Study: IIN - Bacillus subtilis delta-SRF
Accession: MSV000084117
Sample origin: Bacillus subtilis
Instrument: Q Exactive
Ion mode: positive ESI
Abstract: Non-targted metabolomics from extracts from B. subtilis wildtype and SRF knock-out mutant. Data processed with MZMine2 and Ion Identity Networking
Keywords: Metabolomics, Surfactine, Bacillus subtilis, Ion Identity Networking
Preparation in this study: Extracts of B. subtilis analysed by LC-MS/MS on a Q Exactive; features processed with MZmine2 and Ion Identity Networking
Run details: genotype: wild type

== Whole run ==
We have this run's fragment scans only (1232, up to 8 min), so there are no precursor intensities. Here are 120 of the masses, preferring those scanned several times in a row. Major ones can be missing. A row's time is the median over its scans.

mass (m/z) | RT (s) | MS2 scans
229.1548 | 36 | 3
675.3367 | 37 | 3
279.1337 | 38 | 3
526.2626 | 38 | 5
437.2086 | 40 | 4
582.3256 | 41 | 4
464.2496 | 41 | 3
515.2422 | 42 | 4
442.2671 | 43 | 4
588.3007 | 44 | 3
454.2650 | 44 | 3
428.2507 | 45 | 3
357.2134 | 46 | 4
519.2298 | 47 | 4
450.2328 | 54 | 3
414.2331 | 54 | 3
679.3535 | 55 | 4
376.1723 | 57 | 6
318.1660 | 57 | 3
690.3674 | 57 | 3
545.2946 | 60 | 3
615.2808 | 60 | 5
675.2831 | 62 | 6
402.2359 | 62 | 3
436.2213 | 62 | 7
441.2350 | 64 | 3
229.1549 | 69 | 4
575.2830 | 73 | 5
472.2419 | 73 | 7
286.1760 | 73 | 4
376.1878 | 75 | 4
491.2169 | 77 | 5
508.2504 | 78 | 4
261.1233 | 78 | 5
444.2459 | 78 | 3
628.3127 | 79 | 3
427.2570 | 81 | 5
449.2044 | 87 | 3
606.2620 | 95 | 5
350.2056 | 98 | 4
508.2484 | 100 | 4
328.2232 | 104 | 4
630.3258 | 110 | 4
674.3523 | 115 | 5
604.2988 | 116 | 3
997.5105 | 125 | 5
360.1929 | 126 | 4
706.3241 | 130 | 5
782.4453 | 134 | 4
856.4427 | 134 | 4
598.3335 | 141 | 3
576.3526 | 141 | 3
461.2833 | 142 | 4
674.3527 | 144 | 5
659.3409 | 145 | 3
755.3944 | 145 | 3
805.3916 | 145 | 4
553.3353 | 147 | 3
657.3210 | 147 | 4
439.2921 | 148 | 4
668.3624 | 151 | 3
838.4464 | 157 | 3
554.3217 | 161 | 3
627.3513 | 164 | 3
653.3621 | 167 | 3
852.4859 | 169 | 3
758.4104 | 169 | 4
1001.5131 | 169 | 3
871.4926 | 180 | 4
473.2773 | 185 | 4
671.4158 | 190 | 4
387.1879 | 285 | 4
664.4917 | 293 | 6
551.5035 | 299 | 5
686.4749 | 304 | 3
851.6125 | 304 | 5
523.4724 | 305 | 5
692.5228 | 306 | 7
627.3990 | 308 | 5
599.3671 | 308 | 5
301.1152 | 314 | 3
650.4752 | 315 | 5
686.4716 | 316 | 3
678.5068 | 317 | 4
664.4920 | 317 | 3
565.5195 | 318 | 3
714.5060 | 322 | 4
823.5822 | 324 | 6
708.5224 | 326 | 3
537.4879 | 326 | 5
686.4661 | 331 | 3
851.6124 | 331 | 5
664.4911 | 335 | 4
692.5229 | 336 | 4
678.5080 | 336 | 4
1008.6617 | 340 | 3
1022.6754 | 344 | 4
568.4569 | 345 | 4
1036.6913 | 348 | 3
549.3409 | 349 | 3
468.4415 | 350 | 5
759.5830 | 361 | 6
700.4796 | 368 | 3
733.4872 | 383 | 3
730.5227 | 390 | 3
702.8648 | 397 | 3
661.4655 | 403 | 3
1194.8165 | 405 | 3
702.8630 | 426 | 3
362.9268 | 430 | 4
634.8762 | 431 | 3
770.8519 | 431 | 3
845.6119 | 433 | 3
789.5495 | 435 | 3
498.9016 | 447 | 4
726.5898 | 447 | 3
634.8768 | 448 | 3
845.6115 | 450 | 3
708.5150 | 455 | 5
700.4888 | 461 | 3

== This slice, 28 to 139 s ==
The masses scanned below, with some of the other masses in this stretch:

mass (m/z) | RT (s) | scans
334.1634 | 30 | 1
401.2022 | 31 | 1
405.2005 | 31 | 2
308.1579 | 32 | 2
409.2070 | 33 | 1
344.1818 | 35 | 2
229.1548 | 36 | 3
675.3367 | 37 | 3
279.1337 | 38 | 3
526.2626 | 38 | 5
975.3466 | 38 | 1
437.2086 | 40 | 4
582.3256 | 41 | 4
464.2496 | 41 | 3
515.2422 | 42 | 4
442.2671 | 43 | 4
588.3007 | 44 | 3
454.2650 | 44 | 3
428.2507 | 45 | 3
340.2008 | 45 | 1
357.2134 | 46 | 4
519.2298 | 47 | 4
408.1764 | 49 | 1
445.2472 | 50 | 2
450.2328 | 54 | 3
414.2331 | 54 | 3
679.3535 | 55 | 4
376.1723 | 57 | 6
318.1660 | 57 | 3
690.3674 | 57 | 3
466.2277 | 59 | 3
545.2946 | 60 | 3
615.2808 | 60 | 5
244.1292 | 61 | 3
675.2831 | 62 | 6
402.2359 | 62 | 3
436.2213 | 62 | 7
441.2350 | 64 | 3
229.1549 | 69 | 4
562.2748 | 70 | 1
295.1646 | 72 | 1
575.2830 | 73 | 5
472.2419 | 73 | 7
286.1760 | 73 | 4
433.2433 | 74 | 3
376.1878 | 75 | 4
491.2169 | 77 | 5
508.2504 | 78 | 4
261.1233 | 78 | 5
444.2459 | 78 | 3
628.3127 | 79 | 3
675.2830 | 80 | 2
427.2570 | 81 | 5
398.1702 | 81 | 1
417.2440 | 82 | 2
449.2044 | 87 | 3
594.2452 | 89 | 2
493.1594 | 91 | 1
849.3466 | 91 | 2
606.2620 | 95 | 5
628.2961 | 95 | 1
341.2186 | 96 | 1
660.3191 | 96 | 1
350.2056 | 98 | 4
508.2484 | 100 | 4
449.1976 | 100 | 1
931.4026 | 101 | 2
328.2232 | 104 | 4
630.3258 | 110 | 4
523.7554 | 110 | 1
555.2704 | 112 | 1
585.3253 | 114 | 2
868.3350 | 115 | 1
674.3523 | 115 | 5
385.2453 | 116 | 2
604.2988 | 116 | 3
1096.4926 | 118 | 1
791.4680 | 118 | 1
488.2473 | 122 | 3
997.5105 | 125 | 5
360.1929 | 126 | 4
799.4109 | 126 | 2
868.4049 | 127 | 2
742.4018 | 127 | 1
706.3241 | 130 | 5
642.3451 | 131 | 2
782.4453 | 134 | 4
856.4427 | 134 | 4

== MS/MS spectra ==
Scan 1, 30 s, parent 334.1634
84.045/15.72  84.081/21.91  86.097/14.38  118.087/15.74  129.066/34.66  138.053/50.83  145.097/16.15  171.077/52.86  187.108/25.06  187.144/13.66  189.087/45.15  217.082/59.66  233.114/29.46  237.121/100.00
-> Tentatively Thr-Asp-Val, CC(C)C(NC(=O)C(CC(=O)O)NC(=O)C(N)C(C)O)C(=O)O or a related isomer (C13H23N3O7, [M+H]+). (p = 0.51).
Fragment ions: 233.114 = C9H17N2O5+ | 217.082 = C8H13N2O5+ | 189.087 = C7H13N2O4+ | 187.144 = C9H19N2O2+ | 187.108 = C8H15N2O3+ | 171.077 = C7H11N2O3+ | 145.097 = C6H13N2O2+ | 129.066 = C5H9N2O2+ | 118.087 = C5H12NO2+ | 86.097 = C5H12N+ | 84.081 = C5H10N+ | 84.045 = C4H6NO+
Ranked candidates for C13H23N3O7 [M+H]+: 0.37 Thr-Asp-Val, CC(C)C(NC(=O)C(CC(=O)O)NC(=O)C(N)C(C)O)C(=O)O | 0.63 none of these

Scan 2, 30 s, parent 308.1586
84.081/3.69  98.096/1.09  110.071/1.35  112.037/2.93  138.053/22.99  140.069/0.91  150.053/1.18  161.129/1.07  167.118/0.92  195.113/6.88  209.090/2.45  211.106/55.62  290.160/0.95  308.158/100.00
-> C13H23N3NaO4+; most likely C13H23N3O4 as [M+Na]+. No structure assigned. (p = 0.80).
Fragment ions: 308.158 = C13H23N3NaO4+ precursor | 211.106 = C8H16N2NaO3+ loss of C5H7NO | 209.090 = C8H14N2NaO3+ loss of C5H9NO | 195.113 = C10H15N2O2+ | 138.053 = C5H9NNaO2+ | 112.037 = C3H7NNaO2+ | 84.081 = C5H10N+
Ranked candidates for C13H23N3O4 [M+Na]+: 0.49 Ala-Val-Pro, CC(N)C(=O)NC(C(=O)N1CCCC1C(=O)O)C(C)C | 0.51 none of these

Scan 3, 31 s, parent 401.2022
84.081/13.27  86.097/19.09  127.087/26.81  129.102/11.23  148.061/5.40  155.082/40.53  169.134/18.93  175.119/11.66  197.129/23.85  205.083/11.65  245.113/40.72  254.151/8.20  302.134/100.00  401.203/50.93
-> Small ions: 86.097 C5H12N+, 84.081 C5H10N+. Commonly read as 86.097 (leucine or isoleucine immonium), though other structures fit.

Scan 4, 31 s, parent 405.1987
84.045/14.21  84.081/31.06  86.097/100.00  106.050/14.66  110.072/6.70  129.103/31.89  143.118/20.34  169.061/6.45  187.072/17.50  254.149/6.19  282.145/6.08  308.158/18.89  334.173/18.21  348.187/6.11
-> Tentative formulas, best first: C16H29N4O8+, score 0.08. Small ions: 169.061 C7H9N2O3+, 143.118 C7H15N2O+, 129.103 C6H13N2O+, 106.050 C3H8NO3+, 86.097 C5H12N+, 84.081 C5H10N+, 84.045 C4H6NO+. Commonly read as 86.097 (leucine or isoleucine immonium), 84.081 (lysine or pipecolate immonium), though other structures fit.

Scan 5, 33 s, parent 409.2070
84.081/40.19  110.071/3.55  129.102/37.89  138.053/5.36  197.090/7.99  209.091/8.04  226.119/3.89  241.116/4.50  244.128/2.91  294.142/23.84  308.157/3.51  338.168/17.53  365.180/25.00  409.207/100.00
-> C17H30N4NaO6+; most likely C17H30N4O6 as [M+Na]+. No structure assigned. (p = 0.85).
Fragment ions: 409.207 = C17H30N4NaO6+ precursor | 365.180 = C15H26N4NaO5+ loss of C2H4O | 338.168 = C14H25N3NaO5+ loss of C3H5NO | 308.157 = C13H23N3NaO4+ | 294.142 = C12H21N3NaO4+ | 241.116 = C9H18N2NaO4+ | 226.119 = C10H16N3O3+ | 209.091 = C8H14N2NaO3+ | 197.090 = C7H14N2NaO3+ | 138.053 = C5H9NNaO2+ | 129.102 = C6H13N2O+ | 110.071 = C5H8N3+ | 84.081 = C5H10N+
Ranked candidates for C17H30N4O6 [M+Na]+: 0.12 CC(NC(=O)C1CCCN1C(=O)C(NC(=O)C(N)C(C)O)C(C)C)C(=O)O (in silico) | 0.06 CC(C)C(NC(=O)C(N)C(C)O)C(=O)N1CCCC1C(=O)N(C)CC(=O)O | 0.82 none of these

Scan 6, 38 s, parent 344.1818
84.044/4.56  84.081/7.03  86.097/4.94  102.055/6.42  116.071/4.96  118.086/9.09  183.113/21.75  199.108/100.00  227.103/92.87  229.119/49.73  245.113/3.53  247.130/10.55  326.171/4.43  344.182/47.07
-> Tentatively Pro-Glu-Val, CC(C)C(NC(=O)C(CCC(=O)O)NC(=O)C1CCCN1)C(=O)O or a related isomer (C15H25N3O6, [M+H]+). (p = 0.63). Likely class: Carboxylic acids and derivatives.
Fragment ions: 344.182 = C15H26N3O6+ precursor | 326.171 = C15H24N3O5+ loss of H2O | 247.130 = C10H19N2O5+ loss of C5H7NO | 229.119 = C10H17N2O4+ | 227.103 = C10H15N2O4+ | 199.108 = C9H15N2O3+ | 183.113 = C9H15N2O2+ | 118.086 = C5H12NO2+ | 116.071 = C5H10NO2+ | 102.055 = C4H8NO2+ | 86.097 = C5H12N+ | 84.081 = C5H10N+ | 84.044 = C4H6NO+

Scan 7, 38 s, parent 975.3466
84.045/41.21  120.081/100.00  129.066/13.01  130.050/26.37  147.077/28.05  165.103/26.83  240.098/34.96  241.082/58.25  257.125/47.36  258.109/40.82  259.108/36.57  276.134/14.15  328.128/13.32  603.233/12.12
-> Small ions: 165.103 C9H13N2O+, 147.077 C5H11N2O3+, 130.050 C5H8NO3+, 129.066 C5H9N2O2+, 120.081 C8H10N+, 84.045 C4H6NO+. Commonly read as 120.081 (phenylalanine immonium), 84.045 (glutamate or glutamine fragment), though other structures fit.

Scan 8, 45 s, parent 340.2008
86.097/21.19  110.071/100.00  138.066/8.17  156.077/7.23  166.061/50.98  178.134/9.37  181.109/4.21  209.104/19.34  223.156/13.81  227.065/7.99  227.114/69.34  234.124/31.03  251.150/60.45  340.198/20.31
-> Tentatively CCC(C)C(N)C(=O)NC(Cc1cnc[nH]1)C(=O)NC(C)C(=O)O or a related isomer (C15H25N5O4, [M+H]+). (p = 0.52). Likely class: Polypeptides.
Fragment ions: 340.198 = C15H26N5O4+ precursor | 251.150 = C12H19N4O2+ loss of C3H7NO2 | 234.124 = C12H16N3O2+ | 227.114 = C9H15N4O3+ | 223.156 = C11H19N4O+ | 209.104 = C9H13N4O2+ | 181.109 = C8H13N4O+ | 178.134 = C10H16N3+ | 166.061 = C7H8N3O2+ | 156.077 = C6H10N3O2+ | 138.066 = C6H8N3O+ | 110.071 = C5H8N3+ | 86.097 = C5H12N+
Ranked candidates for C15H25N5O4 [M+H]+: 0.09 CCC(C)C(N)C(=O)NC(Cc1cnc[nH]1)C(=O)NC(C)C(=O)O | 0.05 CC(C)CC(N)C(=O)NC(Cc1cnc[nH]1)C(=O)NC(C)C(=O)O | 0.86 none of these

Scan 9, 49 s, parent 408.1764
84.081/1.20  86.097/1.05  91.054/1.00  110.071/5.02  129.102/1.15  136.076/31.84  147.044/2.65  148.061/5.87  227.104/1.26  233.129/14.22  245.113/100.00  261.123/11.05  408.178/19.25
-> [M+H]+ of C19H25N3O7; probably Tyr-Pro-Glu, NC(Cc1ccc(O)cc1)C(=O)N1CCCC1C(=O)NC(CCC(=O)O)C(=O)O or a near isomer. (p = 0.77). Likely class: Polypeptides.
Fragment ions: 408.178 = C19H26N3O7+ precursor | 261.123 = C14H17N2O3+ | 245.113 = C10H17N2O5+ | 233.129 = C13H17N2O2+ | 148.061 = C5H10NO4+ | 136.076 = C8H10NO+ | 110.071 = C5H8N3+

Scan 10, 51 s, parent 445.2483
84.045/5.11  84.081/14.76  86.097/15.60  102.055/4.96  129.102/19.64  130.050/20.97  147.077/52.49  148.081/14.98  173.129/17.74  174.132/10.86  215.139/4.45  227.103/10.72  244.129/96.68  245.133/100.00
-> Tentative formulas, best first: C20H37N4O5S+, score 0.20. Small ions: 147.077 C5H11N2O3+, 130.050 C5H8NO3+, 86.097 C5H12N+, 84.081 C5H10N+, 84.045 C4H6NO+. Commonly read as 86.097 (leucine or isoleucine immonium), though other structures fit.

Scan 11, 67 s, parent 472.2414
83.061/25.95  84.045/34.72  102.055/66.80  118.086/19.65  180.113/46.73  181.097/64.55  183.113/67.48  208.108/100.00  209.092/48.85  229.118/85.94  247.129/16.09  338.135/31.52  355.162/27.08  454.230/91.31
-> C20H34N5O8+; most likely C20H33N5O8 as [M+H]+. No structure assigned. (p = 0.72).
Fragment ions: 454.230 = C20H32N5O7+ loss of H2O | 355.162 = C15H23N4O6+ | 338.135 = C15H20N3O6+ | 247.129 = C10H19N2O5+ | 229.118 = C10H17N2O4+ | 209.092 = C10H13N2O3+ | 208.108 = C10H14N3O2+ | 183.113 = C9H15N2O2+ | 181.097 = C9H13N2O2+ | 180.113 = C9H14N3O+ | 118.086 = C5H12NO2+ | 102.055 = C4H8NO2+ | 84.045 = C4H6NO+ | 83.061 = C4H7N2+
Ranked candidates for C20H33N5O8 [M+H]+: 0.13 CC(C)C(NC(=O)C(CCC(=O)O)NC(=O)C1CCCN1C(=O)C(N)CCC(N)=O)C(=O)O (in silico) | 0.03 CC(C)C(NC(=O)C(CCC(=O)O)NC(=O)C(CCC(N)=O)NC(=O)C1CCCN1)C(=O)O (in silico) | 0.84 none of these

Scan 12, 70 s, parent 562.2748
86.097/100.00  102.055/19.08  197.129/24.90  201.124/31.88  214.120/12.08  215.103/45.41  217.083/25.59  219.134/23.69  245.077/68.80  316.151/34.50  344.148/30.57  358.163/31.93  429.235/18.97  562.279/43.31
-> C23H40N5O11+; most likely C23H39N5O11 as [M+H]+. No structure assigned. (p = 0.90).
Fragment ions: 562.279 = C23H40N5O11+ precursor | 344.148 = C16H24O8+• | 316.151 = C13H22N3O6+ | 245.077 = C9H13N2O6+ | 219.134 = C9H19N2O4+ | 217.083 = C8H13N2O5+ | 215.103 = C9H15N2O4+ | 201.124 = C9H17N2O3+ | 197.129 = C10H17N2O2+ | 102.055 = C4H8NO2+ | 86.097 = C5H12N+

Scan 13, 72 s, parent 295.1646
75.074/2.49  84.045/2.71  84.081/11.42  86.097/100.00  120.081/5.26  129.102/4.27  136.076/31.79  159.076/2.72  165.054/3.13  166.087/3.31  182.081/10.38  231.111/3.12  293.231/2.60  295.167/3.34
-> Tentatively H-Leu-Tyr-OH, CC(C)CC(N)C(=O)NC(Cc1ccc(O)cc1)C(=O)O or a related isomer (C15H22N2O4, [M+H]+). (p = 0.63). Likely class: Carboxylic acids and derivatives.
Fragment ions: 295.167 = C15H23N2O4+ precursor | 182.081 = C9H12NO3+ | 136.076 = C8H10NO+ | 129.102 = C6H13N2O+ | 120.081 = C8H10N+ | 86.097 = C5H12N+ | 84.081 = C5H10N+

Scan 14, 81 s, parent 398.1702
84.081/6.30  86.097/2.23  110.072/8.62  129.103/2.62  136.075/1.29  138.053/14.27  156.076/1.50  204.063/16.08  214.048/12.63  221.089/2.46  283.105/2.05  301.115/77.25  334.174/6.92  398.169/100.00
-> Tentatively Pro-Tyr-Pro, O=C(NC(Cc1ccc(O)cc1)C(=O)N1CCCC1C(=O)O)C1CCCN1 or a related isomer (C19H25N3O5, [M+Na]+). (p = 0.65).
Fragment ions: 398.169 = C19H25N3NaO5+ precursor | 301.115 = C14H18N2NaO4+ loss of C5H7NO | 214.048 = C10H9NNaO3+ | 204.063 = C9H11NNaO3+ | 138.053 = C5H9NNaO2+ | 110.072 = C5H8N3+ | 84.081 = C5H10N+

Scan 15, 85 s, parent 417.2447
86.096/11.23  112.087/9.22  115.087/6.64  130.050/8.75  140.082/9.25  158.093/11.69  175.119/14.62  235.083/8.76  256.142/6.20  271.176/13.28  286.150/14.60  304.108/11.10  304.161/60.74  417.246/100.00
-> Tentative formulas, best first: C17H33N6O6+, score 0.08. Small ions: 158.093 C6H12N3O2+, 140.082 C6H10N3O+, 130.050 C5H8NO3+, 115.087 C5H11N2O+, 112.087 C5H10N3+, 86.096 C5H12N+. Commonly read as 86.096 (leucine or isoleucine immonium), though other structures fit.

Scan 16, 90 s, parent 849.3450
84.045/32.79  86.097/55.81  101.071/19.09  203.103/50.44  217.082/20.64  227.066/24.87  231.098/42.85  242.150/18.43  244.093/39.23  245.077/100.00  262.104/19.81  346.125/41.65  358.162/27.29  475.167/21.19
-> C33H53N8O18+; most likely C33H52N8O18 as [M+H]+. No structure assigned. (p = 0.86).
Fragment ions: 245.077 = C9H13N2O6+ | 244.093 = C9H14N3O5+ | 242.150 = C11H20N3O3+ | 231.098 = C9H15N2O5+ | 227.066 = C9H11N2O5+ | 203.103 = C8H15N2O4+ | 101.071 = C4H9N2O+ | 86.097 = C5H12N+ | 84.045 = C4H6NO+

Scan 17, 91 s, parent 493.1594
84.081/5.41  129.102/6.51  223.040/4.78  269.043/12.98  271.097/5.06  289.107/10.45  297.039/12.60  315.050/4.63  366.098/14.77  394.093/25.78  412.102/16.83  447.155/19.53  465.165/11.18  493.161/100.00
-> Tentative formulas, best first: C26H25N2O8+, score 0.70. If C26H25N2O8+: assigned ions: 465.165 C25H25N2O7+, 447.155 C25H23N2O6+, 412.102 C21H18NO8+, 394.093 C21H16NO7+, 366.098 C20H16NO6+, 315.050 C16H11O7+, 297.039 C16H9O6+, 289.107 C16H17O5+, 271.097 C16H15O4+, 269.043 C15H9O5+, 129.102 C6H13N2O+, 84.081 C5H10N+. Mass differences fit CO to 465.165, CH2O2 to 447.155.

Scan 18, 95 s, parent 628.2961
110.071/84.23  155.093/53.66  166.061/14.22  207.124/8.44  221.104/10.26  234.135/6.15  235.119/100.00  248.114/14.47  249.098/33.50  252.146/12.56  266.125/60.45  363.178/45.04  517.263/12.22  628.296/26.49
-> C27H38N11O7+; most likely C27H37N11O7 as [M+H]+. No structure assigned. (p = 0.90).
Fragment ions: 628.296 = C27H38N11O7+ precursor | 517.263 = C22H33N10O5+ | 221.104 = C10H13N4O2+ | 207.124 = C10H15N4O+ | 166.061 = C7H8N3O2+ | 155.093 = C6H11N4O+ | 110.071 = C5H8N3+
Ranked candidates for C27H37N11O7 [M+H]+: 0.20 NC(=O)CCC1NC(=O)C(Cc2cnc[nH]2)NC(=O)C2CCCN2C(=O)C(CCC(N)=O)NC(=O)C(Cc2cnc[nH]2)NC1=O (in silico) | 0.80 none of these

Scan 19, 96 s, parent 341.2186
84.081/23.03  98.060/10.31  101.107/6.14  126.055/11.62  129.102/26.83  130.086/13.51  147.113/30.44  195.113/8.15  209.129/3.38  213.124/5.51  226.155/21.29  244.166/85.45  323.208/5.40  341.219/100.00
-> Tentatively prolylprolyllysine, NCCCCC(NC(=O)C1CCCN1C(=O)C1CCCN1)C(=O)O or a related isomer (C16H28N4O4, [M+H]+). (p = 0.57). Likely class: Polypeptides.
Fragment ions: 341.219 = C16H29N4O4+ precursor | 323.208 = C16H27N4O3+ loss of H2O | 244.166 = C11H22N3O3+ loss of C5H7NO | 226.155 = C11H20N3O2+ | 213.124 = C10H17N2O3+ | 195.113 = C10H15N2O2+ | 147.113 = C6H15N2O2+ | 130.086 = C6H12NO2+ | 129.102 = C6H13N2O+ | 126.055 = C6H8NO2+ | 101.107 = C5H13N2+ | 98.060 = C5H8NO+ | 84.081 = C5H10N+

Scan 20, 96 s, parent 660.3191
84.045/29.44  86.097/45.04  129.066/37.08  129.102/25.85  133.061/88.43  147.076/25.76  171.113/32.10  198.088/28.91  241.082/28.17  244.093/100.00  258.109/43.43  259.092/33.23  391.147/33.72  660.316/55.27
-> Small ions: 147.076 C5H11N2O3+, 129.066 C5H9N2O2+, 86.097 C5H12N+, 84.045 C4H6NO+. Commonly read as 86.097 (leucine or isoleucine immonium), 84.045 (glutamate or glutamine fragment), though other structures fit.

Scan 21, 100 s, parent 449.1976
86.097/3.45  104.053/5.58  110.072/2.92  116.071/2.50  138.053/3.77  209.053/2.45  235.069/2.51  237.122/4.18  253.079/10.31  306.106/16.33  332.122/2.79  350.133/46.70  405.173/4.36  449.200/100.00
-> Small ions: 116.071 C5H10NO2+, 86.097 C5H12N+.

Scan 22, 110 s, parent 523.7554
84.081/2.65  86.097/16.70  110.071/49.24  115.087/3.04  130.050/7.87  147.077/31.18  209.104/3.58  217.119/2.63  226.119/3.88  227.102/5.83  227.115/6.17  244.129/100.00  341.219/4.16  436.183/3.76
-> Small ions: 147.077 C5H11N2O3+, 130.050 C5H8NO3+, 86.097 C5H12N+. Commonly read as 86.097 (leucine or isoleucine immonium), though other structures fit.

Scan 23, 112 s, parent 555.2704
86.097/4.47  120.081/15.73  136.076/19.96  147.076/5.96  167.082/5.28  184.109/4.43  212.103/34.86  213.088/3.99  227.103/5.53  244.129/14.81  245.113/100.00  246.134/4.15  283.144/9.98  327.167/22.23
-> Small ions: 167.082 C8H11N2O2+, 147.076 C5H11N2O3+, 120.081 C8H10N+. Commonly read as 120.081 (phenylalanine immonium), though other structures fit.

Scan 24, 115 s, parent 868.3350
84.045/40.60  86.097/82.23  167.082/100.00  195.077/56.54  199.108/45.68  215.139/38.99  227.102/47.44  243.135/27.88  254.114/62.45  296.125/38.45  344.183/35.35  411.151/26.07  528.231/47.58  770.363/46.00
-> Small ions: 86.097 C5H12N+, 84.045 C4H6NO+. Commonly read as 86.097 (leucine or isoleucine immonium), 84.045 (glutamate or glutamine fragment), though other structures fit.

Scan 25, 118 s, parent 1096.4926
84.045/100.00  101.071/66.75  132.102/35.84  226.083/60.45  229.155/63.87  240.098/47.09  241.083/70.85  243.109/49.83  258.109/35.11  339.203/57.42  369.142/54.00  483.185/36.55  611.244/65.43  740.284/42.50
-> Small ions: 101.071 C4H9N2O+, 84.045 C4H6NO+. Commonly read as 84.045 (glutamate or glutamine fragment), though other structures fit.

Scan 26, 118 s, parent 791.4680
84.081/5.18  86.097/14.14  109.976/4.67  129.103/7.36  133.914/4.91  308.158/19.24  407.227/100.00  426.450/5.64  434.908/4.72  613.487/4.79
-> Best ion formula, uncertain: C36H64N8NaO10+. Another ion of the same compound would help confirm this. (p = 0.63).
Fragment ions: 613.487 = C32H62N8NaO2+ | 129.103 = C6H13N2O+ | 86.097 = C5H12N+ | 84.081 = C5H10N+

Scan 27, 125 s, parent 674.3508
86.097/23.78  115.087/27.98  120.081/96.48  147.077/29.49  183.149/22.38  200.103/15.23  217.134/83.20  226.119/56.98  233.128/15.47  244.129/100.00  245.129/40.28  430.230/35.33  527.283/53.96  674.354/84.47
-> [M+H]+ of C32H47N7O9; probably CC(C)C(NC(=O)C(CO)NC(=O)C(CCC(N)=O)NC(=O)C1CCCN1C(=O)C1CCCN1C(=O)C(N)Cc1ccccc1)C(=O)O or a near isomer. (p = 0.72). Likely class: Polypeptides.
Fragment ions: 674.354 = C32H48N7O9+ precursor | 527.283 = C23H39N6O8+ | 430.230 = C18H32N5O7+ | 245.129 = C14H17N2O2+ | 244.129 = C10H18N3O4+ | 233.128 = C13H17N2O2+ | 226.119 = C10H16N3O3+ | 217.134 = C13H17N2O+ | 200.103 = C8H14N3O3+ | 183.149 = C10H19N2O+ | 147.077 = C5H11N2O3+ | 120.081 = C8H10N+ | 115.087 = C5H11N2O+ | 86.097 = C5H12N+

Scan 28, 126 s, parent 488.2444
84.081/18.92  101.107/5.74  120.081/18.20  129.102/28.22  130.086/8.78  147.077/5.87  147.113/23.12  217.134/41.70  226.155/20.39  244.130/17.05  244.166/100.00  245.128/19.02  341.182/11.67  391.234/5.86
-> Small ions: 147.113 C6H15N2O2+, 147.077 C5H11N2O3+, 120.081 C8H10N+, 101.107 C5H13N2+, 84.081 C5H10N+. Commonly read as 120.081 (phenylalanine immonium), 84.081 (lysine or pipecolate immonium), though other structures fit.

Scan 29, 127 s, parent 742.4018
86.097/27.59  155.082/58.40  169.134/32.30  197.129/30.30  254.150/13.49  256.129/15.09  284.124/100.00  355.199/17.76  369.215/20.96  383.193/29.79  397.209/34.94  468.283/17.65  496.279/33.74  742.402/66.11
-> Tentatively CCC(C)C(NC(=O)C(CCC(=O)O)NC(=O)CNC(=O)C1CCCN1C(=O)C(N)C(C)C)C(=O)NC(C(=O)NC(CCC(=O)O)C(=O)O)C(C)C or a related isomer (C33H55N7O12, [M+H]+). (p = 0.55).
Fragment ions: 742.402 = C33H56N7O12+ precursor | 496.279 = C23H38N5O7+ | 369.215 = C17H29N4O5+ | 284.124 = C12H18N3O5+ | 256.129 = C11H18N3O4+ | 254.150 = C12H20N3O3+ | 197.129 = C10H17N2O2+ | 169.134 = C9H17N2O+ | 155.082 = C7H11N2O2+ | 86.097 = C5H12N+

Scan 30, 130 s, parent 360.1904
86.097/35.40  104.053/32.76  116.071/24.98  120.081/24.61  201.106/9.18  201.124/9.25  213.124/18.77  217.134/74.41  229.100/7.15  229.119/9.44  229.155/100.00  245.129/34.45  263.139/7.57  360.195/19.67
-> Best ion formula, uncertain: C19H26N3O4+. This scan alone may not settle the call. (p = 0.65).
Fragment ions: 360.195 = C19H26N3O4+ precursor | 263.139 = C14H19N2O3+ loss of C5H7NO | 245.129 = C14H17N2O2+ | 229.155 = C11H21N2O3+ | 229.119 = C10H17N2O4+ | 229.100 = C18H13+ | 217.134 = C13H17N2O+ | 213.124 = C10H17N2O3+ | 201.124 = C9H17N2O3+ | 120.081 = C8H10N+ | 116.071 = C5H10NO2+ | 86.097 = C5H12N+
Ranked candidates for C19H25N3O4 [M+H]+: 0.46 Pro-Phe-Pro, O=C(NC(Cc1ccccc1)C(=O)N1CCCC1C(=O)O)C1CCCN1 | 0.05 Phe-Pro-Pro, NC(Cc1ccccc1)C(=O)N1CCCC1C(=O)N1CCCC1C(=O)O | 0.49 none of these

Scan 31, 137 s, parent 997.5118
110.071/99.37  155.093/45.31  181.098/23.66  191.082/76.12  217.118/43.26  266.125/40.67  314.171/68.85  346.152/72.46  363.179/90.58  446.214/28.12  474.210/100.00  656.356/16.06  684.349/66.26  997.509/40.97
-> C46H69N12O13+; most likely C46H68N12O13 as [M+H]+. No structure assigned. (p = 0.73).
Fragment ions: 997.509 = C46H69N12O13+ precursor | 217.118 = C9H17N2O4+ | 191.082 = C10H11N2O2+ | 181.098 = C9H13N2O2+ | 155.093 = C6H11N4O+ | 110.071 = C5H8N3+

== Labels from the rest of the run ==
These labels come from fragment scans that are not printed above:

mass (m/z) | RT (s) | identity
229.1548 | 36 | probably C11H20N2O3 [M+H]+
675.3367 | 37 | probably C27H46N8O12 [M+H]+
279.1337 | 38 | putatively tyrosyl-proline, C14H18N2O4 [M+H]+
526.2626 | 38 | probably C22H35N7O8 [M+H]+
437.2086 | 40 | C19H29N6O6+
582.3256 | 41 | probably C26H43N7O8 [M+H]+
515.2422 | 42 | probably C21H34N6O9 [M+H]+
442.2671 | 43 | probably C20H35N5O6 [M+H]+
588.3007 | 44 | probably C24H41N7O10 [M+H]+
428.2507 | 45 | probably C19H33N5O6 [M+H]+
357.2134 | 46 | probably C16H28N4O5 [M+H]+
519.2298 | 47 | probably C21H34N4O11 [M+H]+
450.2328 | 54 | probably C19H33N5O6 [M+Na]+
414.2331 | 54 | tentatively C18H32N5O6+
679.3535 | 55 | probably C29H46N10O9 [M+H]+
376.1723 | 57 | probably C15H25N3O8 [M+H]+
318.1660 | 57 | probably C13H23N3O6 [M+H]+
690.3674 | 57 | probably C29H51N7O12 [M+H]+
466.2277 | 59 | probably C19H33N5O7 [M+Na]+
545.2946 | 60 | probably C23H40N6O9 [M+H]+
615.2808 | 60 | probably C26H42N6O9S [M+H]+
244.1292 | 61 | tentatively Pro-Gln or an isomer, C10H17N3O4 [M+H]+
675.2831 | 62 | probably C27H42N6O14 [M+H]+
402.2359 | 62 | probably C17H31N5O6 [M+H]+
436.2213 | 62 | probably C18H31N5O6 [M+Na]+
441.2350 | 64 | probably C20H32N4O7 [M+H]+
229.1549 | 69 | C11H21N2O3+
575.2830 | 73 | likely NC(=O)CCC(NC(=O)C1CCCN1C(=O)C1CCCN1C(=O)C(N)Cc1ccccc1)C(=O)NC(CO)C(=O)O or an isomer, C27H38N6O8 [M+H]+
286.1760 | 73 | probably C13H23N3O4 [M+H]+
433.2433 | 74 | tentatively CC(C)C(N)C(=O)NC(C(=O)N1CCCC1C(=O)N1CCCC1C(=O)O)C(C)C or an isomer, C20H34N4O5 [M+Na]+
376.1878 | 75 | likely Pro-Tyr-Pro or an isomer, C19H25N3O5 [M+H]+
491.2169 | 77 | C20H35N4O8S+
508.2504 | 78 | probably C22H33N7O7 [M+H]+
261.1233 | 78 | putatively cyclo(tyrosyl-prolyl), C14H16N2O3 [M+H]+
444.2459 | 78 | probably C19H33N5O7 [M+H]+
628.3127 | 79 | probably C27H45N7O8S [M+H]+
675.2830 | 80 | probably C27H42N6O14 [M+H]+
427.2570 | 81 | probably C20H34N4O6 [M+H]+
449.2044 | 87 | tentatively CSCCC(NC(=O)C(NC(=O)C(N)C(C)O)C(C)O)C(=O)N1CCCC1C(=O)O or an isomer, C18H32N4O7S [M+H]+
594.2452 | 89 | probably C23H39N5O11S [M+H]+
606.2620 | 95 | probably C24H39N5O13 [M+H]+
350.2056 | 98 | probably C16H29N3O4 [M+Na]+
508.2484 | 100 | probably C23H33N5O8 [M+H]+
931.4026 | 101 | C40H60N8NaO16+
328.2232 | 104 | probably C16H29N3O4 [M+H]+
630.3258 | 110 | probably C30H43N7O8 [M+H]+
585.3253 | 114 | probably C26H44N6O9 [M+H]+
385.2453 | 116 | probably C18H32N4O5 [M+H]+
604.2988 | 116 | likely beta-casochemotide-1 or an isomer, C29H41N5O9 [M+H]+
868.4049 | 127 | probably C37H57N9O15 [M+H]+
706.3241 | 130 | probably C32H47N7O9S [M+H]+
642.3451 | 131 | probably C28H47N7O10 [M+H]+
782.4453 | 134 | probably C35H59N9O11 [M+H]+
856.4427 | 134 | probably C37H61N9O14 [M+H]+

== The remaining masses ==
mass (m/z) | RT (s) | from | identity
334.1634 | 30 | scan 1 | tentatively Thr-Asp-Val or an isomer, C13H23N3O7 [M+H]+
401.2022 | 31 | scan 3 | unassigned
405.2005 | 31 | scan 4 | unassigned
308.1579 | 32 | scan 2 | probably C13H23N3O4 [M+Na]+
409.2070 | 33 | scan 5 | probably C17H30N4O6 [M+Na]+
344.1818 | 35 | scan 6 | tentatively Pro-Glu-Val or an isomer, C15H25N3O6 [M+H]+
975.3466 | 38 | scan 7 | unassigned
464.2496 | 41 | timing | probably [M+Na]+ of the molecule that gives 442.2671 (C20H35N5O6)
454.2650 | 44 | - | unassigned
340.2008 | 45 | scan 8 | tentatively CCC(C)C(N)C(=O)NC(Cc1cnc[nH]1)C(=O)NC(C)C(=O)O or an isomer, C15H25N5O4 [M+H]+
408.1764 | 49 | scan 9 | likely Tyr-Pro-Glu or an isomer, C19H25N3O7 [M+H]+
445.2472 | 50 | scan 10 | unassigned
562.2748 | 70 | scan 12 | probably C23H39N5O11 [M+H]+
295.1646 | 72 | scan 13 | tentatively H-Leu-Tyr-OH or an isomer, C15H22N2O4 [M+H]+
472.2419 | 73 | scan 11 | probably C20H33N5O8 [M+H]+
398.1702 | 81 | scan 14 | tentatively Pro-Tyr-Pro or an isomer, C19H25N3O5 [M+Na]+
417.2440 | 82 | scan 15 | unassigned
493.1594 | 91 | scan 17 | unassigned
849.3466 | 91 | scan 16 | probably C33H52N8O18 [M+H]+
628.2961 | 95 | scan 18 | probably C27H37N11O7 [M+H]+
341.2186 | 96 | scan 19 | tentatively prolylprolyllysine or an isomer, C16H28N4O4 [M+H]+
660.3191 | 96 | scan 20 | unassigned
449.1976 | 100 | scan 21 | unassigned
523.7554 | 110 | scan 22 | unassigned
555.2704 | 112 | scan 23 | unassigned
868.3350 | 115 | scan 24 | unassigned
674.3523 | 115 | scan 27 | likely CC(C)C(NC(=O)C(CO)NC(=O)C(CCC(N)=O)NC(=O)C1CCCN1C(=O)C1CCCN1C(=O)C(N)Cc1ccccc1)C(=O)O or an isomer, C32H47N7O9 [M+H]+
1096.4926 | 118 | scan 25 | unassigned
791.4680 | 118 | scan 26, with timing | probably [2M+Na]+ of the molecule that gives 385.2453 (C18H32N4O5)
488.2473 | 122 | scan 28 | unassigned
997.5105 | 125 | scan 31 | probably C46H68N12O13 [M+H]+
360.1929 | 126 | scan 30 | tentatively C19H26N3O4+
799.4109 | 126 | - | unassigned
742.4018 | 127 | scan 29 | tentatively CCC(C)C(NC(=O)C(CCC(=O)O)NC(=O)CNC(=O)C1CCCN1C(=O)C(N)C(C)C)C(=O)NC(C(=O)NC(CCC(=O)O)C(=O)O)C(C)C or an isomer, C33H55N7O12 [M+H]+

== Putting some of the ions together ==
- At 43 s, 2 masses probably come from one molecule, C20H35N5O6: 442.2671 [M+H]+ and 464.2496 [M+Na]+.
- At 116 s, 2 masses probably come from one molecule, C18H32N4O5: 385.2453 [M+H]+ and 791.4680 [2M+Na]+.